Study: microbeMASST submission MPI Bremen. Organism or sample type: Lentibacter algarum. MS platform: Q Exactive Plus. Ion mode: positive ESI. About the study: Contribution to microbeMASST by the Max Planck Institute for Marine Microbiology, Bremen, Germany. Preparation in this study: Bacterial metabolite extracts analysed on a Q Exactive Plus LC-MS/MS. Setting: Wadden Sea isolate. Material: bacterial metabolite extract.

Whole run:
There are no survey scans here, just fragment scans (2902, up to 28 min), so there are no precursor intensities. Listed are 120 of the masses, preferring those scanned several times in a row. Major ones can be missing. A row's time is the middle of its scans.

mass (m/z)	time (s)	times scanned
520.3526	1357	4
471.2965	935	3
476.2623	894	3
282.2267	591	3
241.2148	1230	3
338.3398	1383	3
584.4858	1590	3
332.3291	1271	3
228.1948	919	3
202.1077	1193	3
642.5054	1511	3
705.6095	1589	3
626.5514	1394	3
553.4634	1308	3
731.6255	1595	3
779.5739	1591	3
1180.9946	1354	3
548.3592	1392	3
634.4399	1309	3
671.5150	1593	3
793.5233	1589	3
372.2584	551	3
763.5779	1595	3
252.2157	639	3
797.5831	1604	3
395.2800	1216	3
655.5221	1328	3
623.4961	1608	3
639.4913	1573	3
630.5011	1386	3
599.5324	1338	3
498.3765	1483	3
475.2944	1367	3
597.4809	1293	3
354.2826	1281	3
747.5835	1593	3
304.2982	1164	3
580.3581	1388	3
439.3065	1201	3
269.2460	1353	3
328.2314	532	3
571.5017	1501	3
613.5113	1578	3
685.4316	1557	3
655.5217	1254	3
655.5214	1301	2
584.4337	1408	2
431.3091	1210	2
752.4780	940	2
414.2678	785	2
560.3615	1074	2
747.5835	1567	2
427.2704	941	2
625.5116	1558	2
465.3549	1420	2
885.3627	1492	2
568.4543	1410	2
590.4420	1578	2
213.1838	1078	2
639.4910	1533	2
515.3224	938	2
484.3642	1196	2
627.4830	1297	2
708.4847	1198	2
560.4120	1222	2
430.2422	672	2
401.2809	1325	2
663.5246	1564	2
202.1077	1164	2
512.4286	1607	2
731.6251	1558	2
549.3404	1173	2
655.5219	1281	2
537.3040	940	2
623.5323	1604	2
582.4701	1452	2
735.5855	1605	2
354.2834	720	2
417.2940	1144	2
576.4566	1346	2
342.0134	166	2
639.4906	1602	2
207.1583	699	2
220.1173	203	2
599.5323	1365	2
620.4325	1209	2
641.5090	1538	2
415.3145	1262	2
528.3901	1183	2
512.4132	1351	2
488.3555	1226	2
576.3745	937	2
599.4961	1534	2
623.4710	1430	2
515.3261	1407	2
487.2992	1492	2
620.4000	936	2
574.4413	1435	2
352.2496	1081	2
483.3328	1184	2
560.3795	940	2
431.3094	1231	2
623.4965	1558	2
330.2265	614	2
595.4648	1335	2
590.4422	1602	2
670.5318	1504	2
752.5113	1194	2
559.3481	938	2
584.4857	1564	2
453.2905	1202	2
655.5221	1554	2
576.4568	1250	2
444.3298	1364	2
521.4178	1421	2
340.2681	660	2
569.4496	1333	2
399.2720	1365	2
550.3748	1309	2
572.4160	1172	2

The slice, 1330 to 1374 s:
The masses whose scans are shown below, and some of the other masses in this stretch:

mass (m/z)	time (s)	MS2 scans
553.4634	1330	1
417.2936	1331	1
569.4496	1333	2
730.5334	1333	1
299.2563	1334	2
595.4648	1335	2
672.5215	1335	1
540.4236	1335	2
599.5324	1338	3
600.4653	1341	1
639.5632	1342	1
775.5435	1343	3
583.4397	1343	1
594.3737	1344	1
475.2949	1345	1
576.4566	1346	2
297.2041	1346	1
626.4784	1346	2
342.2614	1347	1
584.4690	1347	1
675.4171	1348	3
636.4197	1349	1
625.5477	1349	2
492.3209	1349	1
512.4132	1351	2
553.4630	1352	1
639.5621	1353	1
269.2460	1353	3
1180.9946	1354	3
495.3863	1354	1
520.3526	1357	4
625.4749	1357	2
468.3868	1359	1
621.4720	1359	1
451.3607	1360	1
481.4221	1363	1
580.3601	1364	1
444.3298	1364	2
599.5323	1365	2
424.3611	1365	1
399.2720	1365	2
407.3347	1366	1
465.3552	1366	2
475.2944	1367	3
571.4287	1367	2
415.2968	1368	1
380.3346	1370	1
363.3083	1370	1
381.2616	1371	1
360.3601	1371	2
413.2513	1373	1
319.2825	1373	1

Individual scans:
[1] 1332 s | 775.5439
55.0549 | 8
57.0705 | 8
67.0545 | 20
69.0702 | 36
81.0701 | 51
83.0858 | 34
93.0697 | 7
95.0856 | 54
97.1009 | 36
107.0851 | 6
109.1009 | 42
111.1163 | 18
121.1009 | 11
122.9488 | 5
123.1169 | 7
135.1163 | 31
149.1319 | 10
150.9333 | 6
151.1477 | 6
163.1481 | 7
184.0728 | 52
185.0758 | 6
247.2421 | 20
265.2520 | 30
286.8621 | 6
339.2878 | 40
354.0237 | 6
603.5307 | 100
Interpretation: By mass alone: 163.1481 C12H19+, 151.1477 C11H19+, 149.1319 C11H17+, 135.1163 C10H15+, 123.1169 C9H15+, 121.1009 C9H13+, 111.1163 C8H15+, 109.1009 C8H13+, 107.0851 C8H11+, 97.1009 C7H13+, 95.0856 C7H11+, 93.0697 C7H9+, 83.0858 C6H11+, 81.0701 C6H9+, 69.0702 C5H9+, 67.0545 C5H7+, 57.0705 C4H9+, 55.0549 C4H7+.

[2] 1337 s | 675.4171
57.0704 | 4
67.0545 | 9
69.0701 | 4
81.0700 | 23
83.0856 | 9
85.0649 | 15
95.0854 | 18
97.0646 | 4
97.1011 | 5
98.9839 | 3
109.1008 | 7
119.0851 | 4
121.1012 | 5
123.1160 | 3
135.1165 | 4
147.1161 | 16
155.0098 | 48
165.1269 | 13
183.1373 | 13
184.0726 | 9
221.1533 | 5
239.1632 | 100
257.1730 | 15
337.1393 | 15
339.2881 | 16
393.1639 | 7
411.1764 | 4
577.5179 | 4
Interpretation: Formula candidates: C33H65NaO10P+ 0.13. By mass alone: 147.1161 C11H15+, 109.1008 C8H13+, 95.0854 C7H11+, 85.0649 C5H9O+, 83.0856 C6H11+, 81.0700 C6H9+, 67.0545 C5H7+.

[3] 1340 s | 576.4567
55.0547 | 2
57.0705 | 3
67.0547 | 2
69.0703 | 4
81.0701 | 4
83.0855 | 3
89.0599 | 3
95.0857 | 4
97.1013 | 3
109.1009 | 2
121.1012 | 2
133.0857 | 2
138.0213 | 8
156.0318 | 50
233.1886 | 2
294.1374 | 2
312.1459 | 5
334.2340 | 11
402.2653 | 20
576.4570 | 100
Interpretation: Ion formula C33H63NNaO5+; adduct and structure open. Another ion of the same compound would help confirm this.

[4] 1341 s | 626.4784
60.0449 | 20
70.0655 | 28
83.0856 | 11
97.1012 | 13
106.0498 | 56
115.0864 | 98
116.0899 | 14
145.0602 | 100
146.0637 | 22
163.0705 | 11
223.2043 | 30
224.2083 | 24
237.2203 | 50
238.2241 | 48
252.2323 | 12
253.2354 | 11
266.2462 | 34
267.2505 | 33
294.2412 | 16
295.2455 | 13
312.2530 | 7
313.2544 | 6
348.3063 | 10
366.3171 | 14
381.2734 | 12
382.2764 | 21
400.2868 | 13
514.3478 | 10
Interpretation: C35H65N2O7+; most likely C35H64N2O7 as [M+H]+. No structure assigned. Confidence 0.92. Class: Carboxylic acids and derivatives. The selected precursor is its M+1 isotope peak.

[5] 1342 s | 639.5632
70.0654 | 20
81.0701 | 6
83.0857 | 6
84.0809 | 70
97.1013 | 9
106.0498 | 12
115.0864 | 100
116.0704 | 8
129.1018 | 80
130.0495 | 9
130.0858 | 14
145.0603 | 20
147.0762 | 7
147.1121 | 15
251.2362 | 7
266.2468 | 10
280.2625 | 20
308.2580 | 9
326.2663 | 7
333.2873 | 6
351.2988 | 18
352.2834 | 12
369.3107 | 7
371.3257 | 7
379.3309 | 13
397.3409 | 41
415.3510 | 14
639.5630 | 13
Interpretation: Tentatively 5-amino-2-(9-tridecanoyloxyicosanoylamino)pentanoic acid, CCCCCCCCCCCCC(=O)OC(CCCCCCCCCCC)CCCCCCCC(=O)NC(CCCN)C(=O)O or a related isomer (C38H74N2O5, [M+H]+). Confidence 0.51.
Peak assignments:
- 70.0654 C4H8N+
- 81.0701 C6H9+
- 83.0857 C6H11+
- 84.0809 C5H10N+
- 97.1013 C7H13+
- 106.0498 C3H8NO3+
- 115.0864 C5H11N2O+
- 116.0704 C5H10NO2+
- 129.1018 C6H13N2O+
- 130.0495 C5H8NO3+
- 130.0858 C6H12NO2+
- 145.0603 C5H9N2O3+
- 147.0762 C5H11N2O3+
- 147.1121 C6H15N2O2+
- 251.2362 C17H31O+
- 266.2468 C17H32NO+
- 280.2625 C18H34NO+
- 308.2580 C19H34NO2+
- 351.2988 C21H39N2O2+
- 352.2834 C21H38NO3+
- 369.3107 C21H41N2O3+
- 371.3257 C21H43N2O3+
- 379.3309 C23H43N2O2+
- 397.3409 C23H45N2O3+
- 415.3510 C23H47N2O4+
- 639.5630 C38H75N2O5+ (precursor)

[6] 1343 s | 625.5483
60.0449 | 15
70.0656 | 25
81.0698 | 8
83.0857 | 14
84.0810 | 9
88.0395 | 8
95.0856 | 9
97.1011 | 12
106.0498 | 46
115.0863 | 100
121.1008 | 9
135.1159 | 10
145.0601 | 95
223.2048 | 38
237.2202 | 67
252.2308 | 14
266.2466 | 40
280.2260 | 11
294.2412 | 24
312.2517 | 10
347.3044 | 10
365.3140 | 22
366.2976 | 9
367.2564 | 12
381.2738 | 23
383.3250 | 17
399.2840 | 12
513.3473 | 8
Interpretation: Tentatively CCCCCCCCCCCCCCCC(=O)OC(CCCCCCCC)CCCCCCC(=O)NC(CCCN)C(=O)O or a related isomer (C37H72N2O5, [M+H]+). Confidence 0.52. Class: Carboxylic acids and derivatives.
Peak assignments:
- 60.0449 C2H6NO+
- 70.0656 C4H8N+
- 81.0698 C6H9+
- 83.0857 C6H11+
- 84.0810 C5H10N+
- 88.0395 C3H6NO2+
- 95.0856 C7H11+
- 97.1011 C7H13+
- 106.0498 C3H8NO3+
- 115.0863 C5H11N2O+
- 121.1008 C9H13+
- 135.1159 C10H15+
- 145.0601 C5H9N2O3+
- 223.2048 C15H27O+
- 237.2202 C16H29O+
- 252.2308 C16H30NO+
- 266.2466 C17H32NO+
- 280.2260 C17H30NO2+
- 294.2412 C18H32NO2+
- 312.2517 C18H34NO3+
- 383.3250 C22H43N2O3+
- 399.2840 C21H39N2O5+

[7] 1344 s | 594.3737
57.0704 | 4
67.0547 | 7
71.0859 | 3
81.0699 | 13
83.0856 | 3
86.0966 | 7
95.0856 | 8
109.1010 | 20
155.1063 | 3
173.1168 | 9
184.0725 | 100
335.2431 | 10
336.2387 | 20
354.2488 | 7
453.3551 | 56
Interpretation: Ion formula probably C29H57NO9P+. Confidence 0.78.
Peak assignments:
- 67.0547 C5H7+
- 81.0699 C6H9+
- 86.0966 C5H12N+
- 95.0856 C7H11+
- 109.1010 C8H13+
- 173.1168 C9H17O3+
- 184.0725 C5H15NO4P+
- 335.2431 C17H35O6+
- 336.2387 C16H34NO6+
- 453.3551 C27H49O5+

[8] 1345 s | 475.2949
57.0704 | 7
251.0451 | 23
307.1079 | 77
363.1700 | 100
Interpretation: [M+H]+ of C28H43O4P; best candidate, uncertain: bis(2,4-ditert-butylphenyl) hydrogen phosphate, CC(C)(C)c1ccc(OP(=O)(O)Oc2ccc(C(C)(C)C)cc2C(C)(C)C)c(C(C)(C)C)c1. Confidence 0.59. Class: Organic phosphoric acids and derivatives.
Peak assignments:
- 57.0704 C4H9+
- 307.1079 C16H20O4P+
- 363.1700 C20H28O4P+
Ranked candidates for C28H43O4P [M+H]+:
- bis(2,4-ditert-butylphenyl) hydrogen phosphate, CC(C)(C)c1ccc(OP(=O)(O)Oc2ccc(C(C)(C)C)cc2C(C)(C)C)c(C(C)(C)C)c1 (59%)
- not listed (41%)

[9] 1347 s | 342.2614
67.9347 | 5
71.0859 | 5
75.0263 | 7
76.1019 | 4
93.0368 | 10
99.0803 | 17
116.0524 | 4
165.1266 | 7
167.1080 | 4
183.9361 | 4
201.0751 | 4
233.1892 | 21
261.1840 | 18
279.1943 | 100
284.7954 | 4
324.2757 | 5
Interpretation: C19H36NO4+; most likely C19H32O4 as [M+NH4]+. No structure assigned. Confidence 0.85.
Peak assignments:
- 71.0859 C5H11+
- 99.0803 C6H11O+
- 165.1266 C11H17O+
- 233.1892 C16H25O+
- 261.1840 C17H25O2+
- 279.1943 C17H27O3+

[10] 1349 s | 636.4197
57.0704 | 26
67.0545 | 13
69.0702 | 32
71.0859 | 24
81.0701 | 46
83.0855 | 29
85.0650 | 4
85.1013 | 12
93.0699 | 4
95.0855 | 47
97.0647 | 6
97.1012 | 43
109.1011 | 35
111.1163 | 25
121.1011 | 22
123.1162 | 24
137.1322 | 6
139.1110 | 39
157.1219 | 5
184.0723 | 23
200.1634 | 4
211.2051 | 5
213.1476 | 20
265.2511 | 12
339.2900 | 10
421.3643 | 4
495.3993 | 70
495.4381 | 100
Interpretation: By mass alone: 157.1219 C9H17O2+, 137.1322 C10H17+, 123.1162 C9H15+, 121.1011 C9H13+, 111.1163 C8H15+, 109.1011 C8H13+, 97.1012 C7H13+, 97.0647 C6H9O+, 95.0855 C7H11+, 85.1013 C6H13+, 83.0855 C6H11+, 81.0701 C6H9+, 71.0859 C5H11+, 69.0702 C5H9+, 67.0545 C5H7+, 57.0704 C4H9+.

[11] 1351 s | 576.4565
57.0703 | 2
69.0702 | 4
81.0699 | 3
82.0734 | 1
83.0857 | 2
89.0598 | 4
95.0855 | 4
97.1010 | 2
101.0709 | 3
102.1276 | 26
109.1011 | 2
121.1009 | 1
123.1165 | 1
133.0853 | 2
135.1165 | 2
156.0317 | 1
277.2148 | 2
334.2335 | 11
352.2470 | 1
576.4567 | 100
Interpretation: Tentatively CC(C)CCCCCCCCCCCC(=O)OC(CCCCCCCCCCC(C)C)CC(=O)NCC(=O)O or a related isomer (C33H63NO5, [M+Na]+). Confidence 0.52. Class: Carboxylic acids and derivatives. Another ion of the same compound would help confirm this.
Peak assignments:
- 57.0703 C4H9+
- 69.0702 C5H9+
- 81.0699 C6H9+
- 83.0857 C6H11+
- 95.0855 C7H11+
- 97.1010 C7H13+
- 102.1276 C6H16N+
- 109.1011 C8H13+
- 135.1165 C10H15+
- 277.2148 C18H29O2+
- 334.2335 C18H33NNaO3+
- 576.4567 C33H63NNaO5+ (precursor)

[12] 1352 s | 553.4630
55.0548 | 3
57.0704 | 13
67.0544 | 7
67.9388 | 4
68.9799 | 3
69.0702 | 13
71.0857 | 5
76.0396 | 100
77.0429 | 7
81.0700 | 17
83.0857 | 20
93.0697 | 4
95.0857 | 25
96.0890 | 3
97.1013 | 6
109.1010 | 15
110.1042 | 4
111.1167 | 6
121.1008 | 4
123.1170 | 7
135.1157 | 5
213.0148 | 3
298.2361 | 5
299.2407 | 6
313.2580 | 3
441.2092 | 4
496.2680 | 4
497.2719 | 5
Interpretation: Tentatively 2-[7-[(Z)-nonadec-9-enoyl]oxydodecanoylamino]acetic acid, CCCCCCCCCC=CCCCCCCCC(=O)OC(CCCCC)CCCCCC(=O)NCC(=O)O or a related isomer (C33H61NO5, [M+H]+). Confidence 0.51. Class: Carboxylic acids and derivatives. The selected precursor is its M+1 isotope peak.

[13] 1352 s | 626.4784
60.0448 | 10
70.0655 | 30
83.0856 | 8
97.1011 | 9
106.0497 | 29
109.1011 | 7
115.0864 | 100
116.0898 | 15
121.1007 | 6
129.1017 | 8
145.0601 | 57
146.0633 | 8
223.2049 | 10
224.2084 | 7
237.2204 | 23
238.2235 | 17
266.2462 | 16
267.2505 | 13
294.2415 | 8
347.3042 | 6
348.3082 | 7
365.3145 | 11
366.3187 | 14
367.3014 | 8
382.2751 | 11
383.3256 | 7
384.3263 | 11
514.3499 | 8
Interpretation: Tentatively CCCCC=CCCCCCCCC(=O)OC(CCCCCCCC)CCCCCCC(=O)NCC(=O)NC(CO)C(=O)O or a related isomer (C35H64N2O7, [M+H]+). Confidence 0.51. Class: Carboxylic acids and derivatives. The selected precursor is its M+1 isotope peak.

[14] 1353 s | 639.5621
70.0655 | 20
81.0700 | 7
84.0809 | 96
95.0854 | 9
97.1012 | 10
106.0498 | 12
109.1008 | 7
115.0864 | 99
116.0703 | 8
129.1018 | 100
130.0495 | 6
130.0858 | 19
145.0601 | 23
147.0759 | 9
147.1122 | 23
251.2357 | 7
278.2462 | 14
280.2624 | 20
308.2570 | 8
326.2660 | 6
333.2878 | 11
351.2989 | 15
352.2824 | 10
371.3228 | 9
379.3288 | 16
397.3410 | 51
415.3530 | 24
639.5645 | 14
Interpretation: Tentatively 5-amino-2-(9-tridecanoyloxyicosanoylamino)pentanoic acid, CCCCCCCCCCCCC(=O)OC(CCCCCCCCCCC)CCCCCCCC(=O)NC(CCCN)C(=O)O or a related isomer (C38H74N2O5, [M+H]+). Confidence 0.51. Class: Carboxylic acids and derivatives.
Peak assignments:
- 70.0655 C4H8N+
- 81.0700 C6H9+
- 84.0809 C5H10N+
- 95.0854 C7H11+
- 97.1012 C7H13+
- 106.0498 C3H8NO3+
- 109.1008 C8H13+
- 115.0864 C5H11N2O+
- 116.0703 C5H10NO2+
- 129.1018 C6H13N2O+
- 130.0495 C5H8NO3+
- 130.0858 C6H12NO2+
- 145.0601 C5H9N2O3+
- 147.0759 C5H11N2O3+
- 147.1122 C6H15N2O2+
- 251.2357 C17H31O+
- 280.2624 C18H34NO+
- 308.2570 C19H34NO2+
- 351.2989 C21H39N2O2+
- 397.3410 C23H45N2O3+
- 415.3530 C23H47N2O4+
- 639.5645 C38H75N2O5+ (precursor)

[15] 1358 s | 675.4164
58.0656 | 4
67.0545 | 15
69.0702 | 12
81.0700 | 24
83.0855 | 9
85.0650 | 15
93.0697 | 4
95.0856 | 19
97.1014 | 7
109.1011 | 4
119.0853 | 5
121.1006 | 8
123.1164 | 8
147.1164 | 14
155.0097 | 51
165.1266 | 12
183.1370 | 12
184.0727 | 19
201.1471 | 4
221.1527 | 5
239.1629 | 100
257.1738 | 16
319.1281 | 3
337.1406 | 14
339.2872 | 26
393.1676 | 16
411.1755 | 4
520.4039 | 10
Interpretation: Formula candidates: C33H65NaO10P+ 0.11. By mass alone: 147.1164 C11H15+, 123.1164 C9H15+, 121.1006 C9H13+, 97.1014 C7H13+, 95.0856 C7H11+, 85.0650 C5H9O+, 83.0855 C6H11+, 81.0700 C6H9+, 69.0702 C5H9+, 67.0545 C5H7+.

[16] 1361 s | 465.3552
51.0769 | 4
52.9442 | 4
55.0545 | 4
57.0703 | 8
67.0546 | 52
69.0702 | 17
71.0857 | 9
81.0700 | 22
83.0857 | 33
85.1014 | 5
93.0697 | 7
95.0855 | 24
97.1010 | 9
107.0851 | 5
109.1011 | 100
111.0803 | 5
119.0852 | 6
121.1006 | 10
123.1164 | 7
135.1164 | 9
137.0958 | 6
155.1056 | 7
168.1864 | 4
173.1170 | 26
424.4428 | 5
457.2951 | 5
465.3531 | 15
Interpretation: Ion formula probably C28H49O5+. Possibly formed in the source. Confidence 0.88.
Peak assignments:
- 55.0545 C4H7+
- 57.0703 C4H9+
- 67.0546 C5H7+
- 69.0702 C5H9+
- 71.0857 C5H11+
- 81.0700 C6H9+
- 83.0857 C6H11+
- 85.1014 C6H13+
- 93.0697 C7H9+
- 95.0855 C7H11+
- 97.1010 C7H13+
- 107.0851 C8H11+
- 109.1011 C8H13+
- 111.0803 C7H11O+
- 119.0852 C9H11+
- 121.1006 C9H13+
- 123.1164 C9H15+
- 135.1164 C10H15+
- 137.0958 C9H13O+
- 155.1056 C9H15O2+
- 173.1170 C9H17O3+
- 465.3531 C28H49O5+ (precursor)

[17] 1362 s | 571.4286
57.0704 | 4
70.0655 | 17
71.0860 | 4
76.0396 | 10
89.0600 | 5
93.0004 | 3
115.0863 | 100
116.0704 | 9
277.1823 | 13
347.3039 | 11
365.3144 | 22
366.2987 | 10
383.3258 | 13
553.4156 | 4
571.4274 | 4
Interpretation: C31H59N2O7+; most likely C31H58N2O7 as [M+H]+. No structure assigned. Confidence 0.93. Class: Carboxylic acids and derivatives.
Peak assignments:
- 57.0704 C4H9+
- 70.0655 C4H8N+
- 76.0396 C2H6NO2+
- 115.0863 C5H11N2O+
- 116.0704 C5H10NO2+
- 277.1823 C20H23N+•
- 347.3039 C22H39N2O+
- 365.3144 C22H41N2O2+
- 366.2987 C22H40NO3+
- 383.3258 C22H43N2O3+
- 571.4274 C31H59N2O7+ (precursor)

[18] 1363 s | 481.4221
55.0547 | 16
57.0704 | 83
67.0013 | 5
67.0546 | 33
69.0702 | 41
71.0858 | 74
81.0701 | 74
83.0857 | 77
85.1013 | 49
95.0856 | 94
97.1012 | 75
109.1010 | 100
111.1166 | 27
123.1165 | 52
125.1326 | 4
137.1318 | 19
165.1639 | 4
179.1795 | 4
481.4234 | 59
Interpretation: Ion formula C30H57O4+; adduct and structure open. Confidence 0.94.
Peak assignments:
- 55.0547 C4H7+
- 57.0704 C4H9+
- 67.0546 C5H7+
- 69.0702 C5H9+
- 71.0858 C5H11+
- 81.0701 C6H9+
- 83.0857 C6H11+
- 85.1013 C6H13+
- 95.0856 C7H11+
- 97.1012 C7H13+
- 109.1010 C8H13+
- 111.1166 C8H15+
- 123.1165 C9H15+
- 137.1318 C10H17+
- 481.4234 C30H57O4+ (precursor)

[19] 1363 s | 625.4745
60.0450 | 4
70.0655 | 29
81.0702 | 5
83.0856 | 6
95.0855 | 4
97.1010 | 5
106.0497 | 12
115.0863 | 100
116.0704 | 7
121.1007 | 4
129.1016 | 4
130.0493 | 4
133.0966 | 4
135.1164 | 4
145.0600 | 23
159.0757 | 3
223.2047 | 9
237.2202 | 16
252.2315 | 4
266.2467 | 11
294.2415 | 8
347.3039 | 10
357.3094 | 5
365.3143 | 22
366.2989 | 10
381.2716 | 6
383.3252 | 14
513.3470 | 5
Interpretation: C35H65N2O7+; most likely C35H64N2O7 as [M+H]+. No structure assigned. Confidence 0.96. Class: Carboxylic acids and derivatives.
Peak assignments:
- 70.0655 C4H8N+
- 81.0702 C6H9+
- 83.0856 C6H11+
- 97.1010 C7H13+
- 106.0497 C3H8NO3+
- 115.0863 C5H11N2O+
- 116.0704 C5H10NO2+
- 129.1016 C6H13N2O+
- 130.0493 C5H8NO3+
- 145.0600 C5H9N2O3+
- 223.2047 C15H27O+
- 237.2202 C16H29O+
- 266.2467 C17H32NO+
- 294.2415 C18H32NO2+
- 347.3039 C22H39N2O+
- 357.3094 C20H41N2O3+
- 365.3143 C22H41N2O2+
- 366.2989 C22H40NO3+
- 383.3252 C22H43N2O3+

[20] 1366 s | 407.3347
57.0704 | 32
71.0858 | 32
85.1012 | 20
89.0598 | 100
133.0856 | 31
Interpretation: Level 3: C22H46O6 | [M+H]+ | Laureth-5 or isomer | C(CCCCCCCC)CCCOCCOCCOCCOCCOCCO Chain, branch and double-bond positions are not determined. (Organic oxygen compounds / Organooxygen compounds).
Peak assignments:
- 57.0704 C4H9+
- 71.0858 C5H11+
- 85.1012 C6H13+

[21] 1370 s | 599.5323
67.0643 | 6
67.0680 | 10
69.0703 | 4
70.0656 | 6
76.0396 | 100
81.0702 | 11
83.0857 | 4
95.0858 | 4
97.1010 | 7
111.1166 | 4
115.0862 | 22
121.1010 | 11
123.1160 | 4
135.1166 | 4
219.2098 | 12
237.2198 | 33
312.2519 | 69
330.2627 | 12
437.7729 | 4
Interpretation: C35H71N2O5+; most likely C35H67NO5 as [M+NH4]+. No structure assigned. Confidence 0.98.
Peak assignments:
- 69.0703 C5H9+
- 70.0656 C4H8N+
- 76.0396 C2H6NO2+
- 81.0702 C6H9+
- 95.0858 C7H11+
- 97.1010 C7H13+
- 115.0862 C5H11N2O+
- 121.1010 C9H13+
- 135.1166 C10H15+
- 219.2098 C16H27+
- 312.2519 C18H34NO3+
- 330.2627 C18H36NO4+
Ranked candidates for C35H67NO5 [M+NH4]+:
- 2-(8-heptadecanoyloxyhexadecanoylamino)acetic acid, CCCCCCCCCCCCCCCCC(=O)OC(CCCCCCCC)CCCCCCC(=O)NCC(=O)O (14%)
- CCCCCCCCCCCCCCCCC(=O)OC(CCCCCCCCCCCCC)CC(=O)NCC(=O)O (in silico) (6%)
- CCCCCCCCCCCCCCC(CC(=O)NCC(=O)O)OC(=O)CCCCCCCCCCCCC(C)C (4%)
- not listed (76%)

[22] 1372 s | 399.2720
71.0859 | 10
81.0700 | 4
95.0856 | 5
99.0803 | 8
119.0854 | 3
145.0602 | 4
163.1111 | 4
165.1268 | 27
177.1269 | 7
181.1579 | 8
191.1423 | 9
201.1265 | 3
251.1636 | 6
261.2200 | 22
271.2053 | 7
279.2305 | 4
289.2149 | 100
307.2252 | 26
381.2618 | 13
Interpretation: C22H39O6+; most likely C22H38O6 as [M+H]+. No structure assigned. Confidence 0.84.
Peak assignments:
- 71.0859 C5H11+
- 95.0856 C7H11+
- 99.0803 C6H11O+
- 165.1268 C11H17O+
- 177.1269 C12H17O+
- 181.1579 C12H21O+
- 191.1423 C13H19O+
- 251.1636 C15H23O3+
- 261.2200 C18H29O+
- 271.2053 C19H27O+
- 279.2305 C18H31O2+
- 289.2149 C19H29O2+
- 307.2252 C19H31O3+ loss of C3H8O3
- 381.2618 C22H37O5+ loss of H2O

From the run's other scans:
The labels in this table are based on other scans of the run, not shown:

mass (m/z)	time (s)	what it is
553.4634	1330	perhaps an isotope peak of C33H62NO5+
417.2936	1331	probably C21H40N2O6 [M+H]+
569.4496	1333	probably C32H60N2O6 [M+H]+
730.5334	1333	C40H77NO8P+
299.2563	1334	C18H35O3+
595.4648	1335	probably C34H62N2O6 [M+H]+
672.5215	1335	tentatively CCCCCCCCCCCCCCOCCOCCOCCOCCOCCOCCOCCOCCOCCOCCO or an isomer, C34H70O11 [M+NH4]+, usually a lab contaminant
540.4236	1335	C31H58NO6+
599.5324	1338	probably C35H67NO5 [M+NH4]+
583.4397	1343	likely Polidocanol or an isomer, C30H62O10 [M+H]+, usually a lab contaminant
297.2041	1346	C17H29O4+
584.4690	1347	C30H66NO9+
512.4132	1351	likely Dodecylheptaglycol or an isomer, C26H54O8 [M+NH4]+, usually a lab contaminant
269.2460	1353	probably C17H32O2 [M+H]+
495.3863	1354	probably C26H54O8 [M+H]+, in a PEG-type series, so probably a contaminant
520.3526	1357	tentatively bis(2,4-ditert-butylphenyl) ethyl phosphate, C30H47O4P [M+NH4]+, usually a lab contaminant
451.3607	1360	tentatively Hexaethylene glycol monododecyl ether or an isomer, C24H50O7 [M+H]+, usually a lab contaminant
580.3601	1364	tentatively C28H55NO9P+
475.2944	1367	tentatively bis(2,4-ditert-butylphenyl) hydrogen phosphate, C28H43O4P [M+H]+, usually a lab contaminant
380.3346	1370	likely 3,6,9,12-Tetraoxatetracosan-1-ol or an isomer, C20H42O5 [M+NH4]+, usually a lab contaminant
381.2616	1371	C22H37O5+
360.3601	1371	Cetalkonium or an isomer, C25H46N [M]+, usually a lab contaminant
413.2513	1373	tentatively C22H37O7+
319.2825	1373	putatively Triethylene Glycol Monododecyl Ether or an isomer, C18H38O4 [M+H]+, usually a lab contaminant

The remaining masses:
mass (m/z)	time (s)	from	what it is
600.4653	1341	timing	probably [M+NH4]+ of the molecule that gives 583.4397 (likely Polidocanol or an isomer), usually a lab contaminant
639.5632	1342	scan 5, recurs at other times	tentatively 5-amino-2-(9-tridecanoyloxyicosanoylamino)pentanoic acid or an isomer, C38H74N2O5 [M+H]+ (perhaps background, or a peak's tail)
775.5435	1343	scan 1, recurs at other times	not assigned (perhaps background, or a peak's tail)
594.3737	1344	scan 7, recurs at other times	tentatively C29H57NO9P+ (perhaps background, or a peak's tail)
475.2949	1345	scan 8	tentatively bis(2,4-ditert-butylphenyl) hydrogen phosphate, C28H43O4P [M+H]+, usually a lab contaminant
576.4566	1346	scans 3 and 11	tentatively CC(C)CCCCCCCCCCCC(=O)OC(CCCCCCCCCCC(C)C)CC(=O)NCC(=O)O or an isomer, C33H63NO5 [M+Na]+
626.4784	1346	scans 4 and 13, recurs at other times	perhaps an isotope peak of C35H65N2O7+ (perhaps background, or a peak's tail)
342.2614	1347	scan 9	probably C19H32O4 [M+NH4]+
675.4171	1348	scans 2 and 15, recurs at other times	not assigned (perhaps background, or a peak's tail)
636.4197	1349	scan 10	not assigned
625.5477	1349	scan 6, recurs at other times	tentatively CCCCCCCCCCCCCCCC(=O)OC(CCCCCCCC)CCCCCCC(=O)NC(CCCN)C(=O)O or an isomer, C37H72N2O5 [M+H]+ (perhaps background, or a peak's tail)
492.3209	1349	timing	probably [M+NH4]+ of the molecule that gives 475.2949 (C28H43O4P), usually a lab contaminant
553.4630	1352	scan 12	perhaps an isotope peak of C33H62NO5+
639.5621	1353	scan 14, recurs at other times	tentatively 5-amino-2-(9-tridecanoyloxyicosanoylamino)pentanoic acid or an isomer, C38H74N2O5 [M+H]+ (perhaps background, or a peak's tail)
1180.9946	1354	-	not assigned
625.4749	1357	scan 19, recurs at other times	probably C35H64N2O7 [M+H]+ (perhaps background, or a peak's tail)
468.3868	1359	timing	probably [M+NH4]+ of the molecule that gives 451.3607 (tentatively Hexaethylene glycol monododecyl ether or an isomer), usually a lab contaminant
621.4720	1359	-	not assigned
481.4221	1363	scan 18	C30H57O4+
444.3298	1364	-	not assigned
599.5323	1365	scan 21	probably C35H67NO5 [M+NH4]+
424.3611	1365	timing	probably [M+NH4]+ of the molecule that gives 407.3347 (tentatively Laureth-5 or an isomer), usually a lab contaminant
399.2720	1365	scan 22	probably C22H38O6 [M+H]+
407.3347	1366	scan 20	tentatively Laureth-5 or an isomer, C22H46O6 [M+H]+, usually a lab contaminant
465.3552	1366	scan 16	tentatively C28H49O5+
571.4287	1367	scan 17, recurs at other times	probably C31H58N2O7 [M+H]+ (perhaps background, or a peak's tail)
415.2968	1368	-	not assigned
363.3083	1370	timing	probably [M+H]+ of the molecule that gives 380.3346 (likely 3,6,9,12-Tetraoxatetracosan-1-ol or an isomer), usually a lab contaminant

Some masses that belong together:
- At 1343 s, 2 masses probably come from one molecule, likely Polidocanol or an isomer (C30H62O10), usually a lab contaminant: 583.4397 [M+H]+ and 600.4653 [M+NH4]+.
- At 1345 s, 2 masses probably come from one molecule, tentatively bis(2,4-ditert-butylphenyl) hydrogen phosphate (C28H43O4P), usually a lab contaminant: 475.2949 [M+H]+ and 492.3209 [M+NH4]+.
- At 1360 s, 2 masses probably come from one molecule, tentatively Hexaethylene glycol monododecyl ether or an isomer (C24H50O7), usually a lab contaminant: 451.3607 [M+H]+ and 468.3868 [M+NH4]+.
- At 1366 s, 2 masses probably come from one molecule, tentatively Laureth-5 or an isomer (C22H46O6), usually a lab contaminant: 407.3347 [M+H]+ and 424.3611 [M+NH4]+.
- At 1370 s, 2 masses probably come from one molecule, likely 3,6,9,12-Tetraoxatetracosan-1-ol or an isomer (C20H42O5), usually a lab contaminant: 380.3346 [M+NH4]+ and 363.3083 [M+H]+.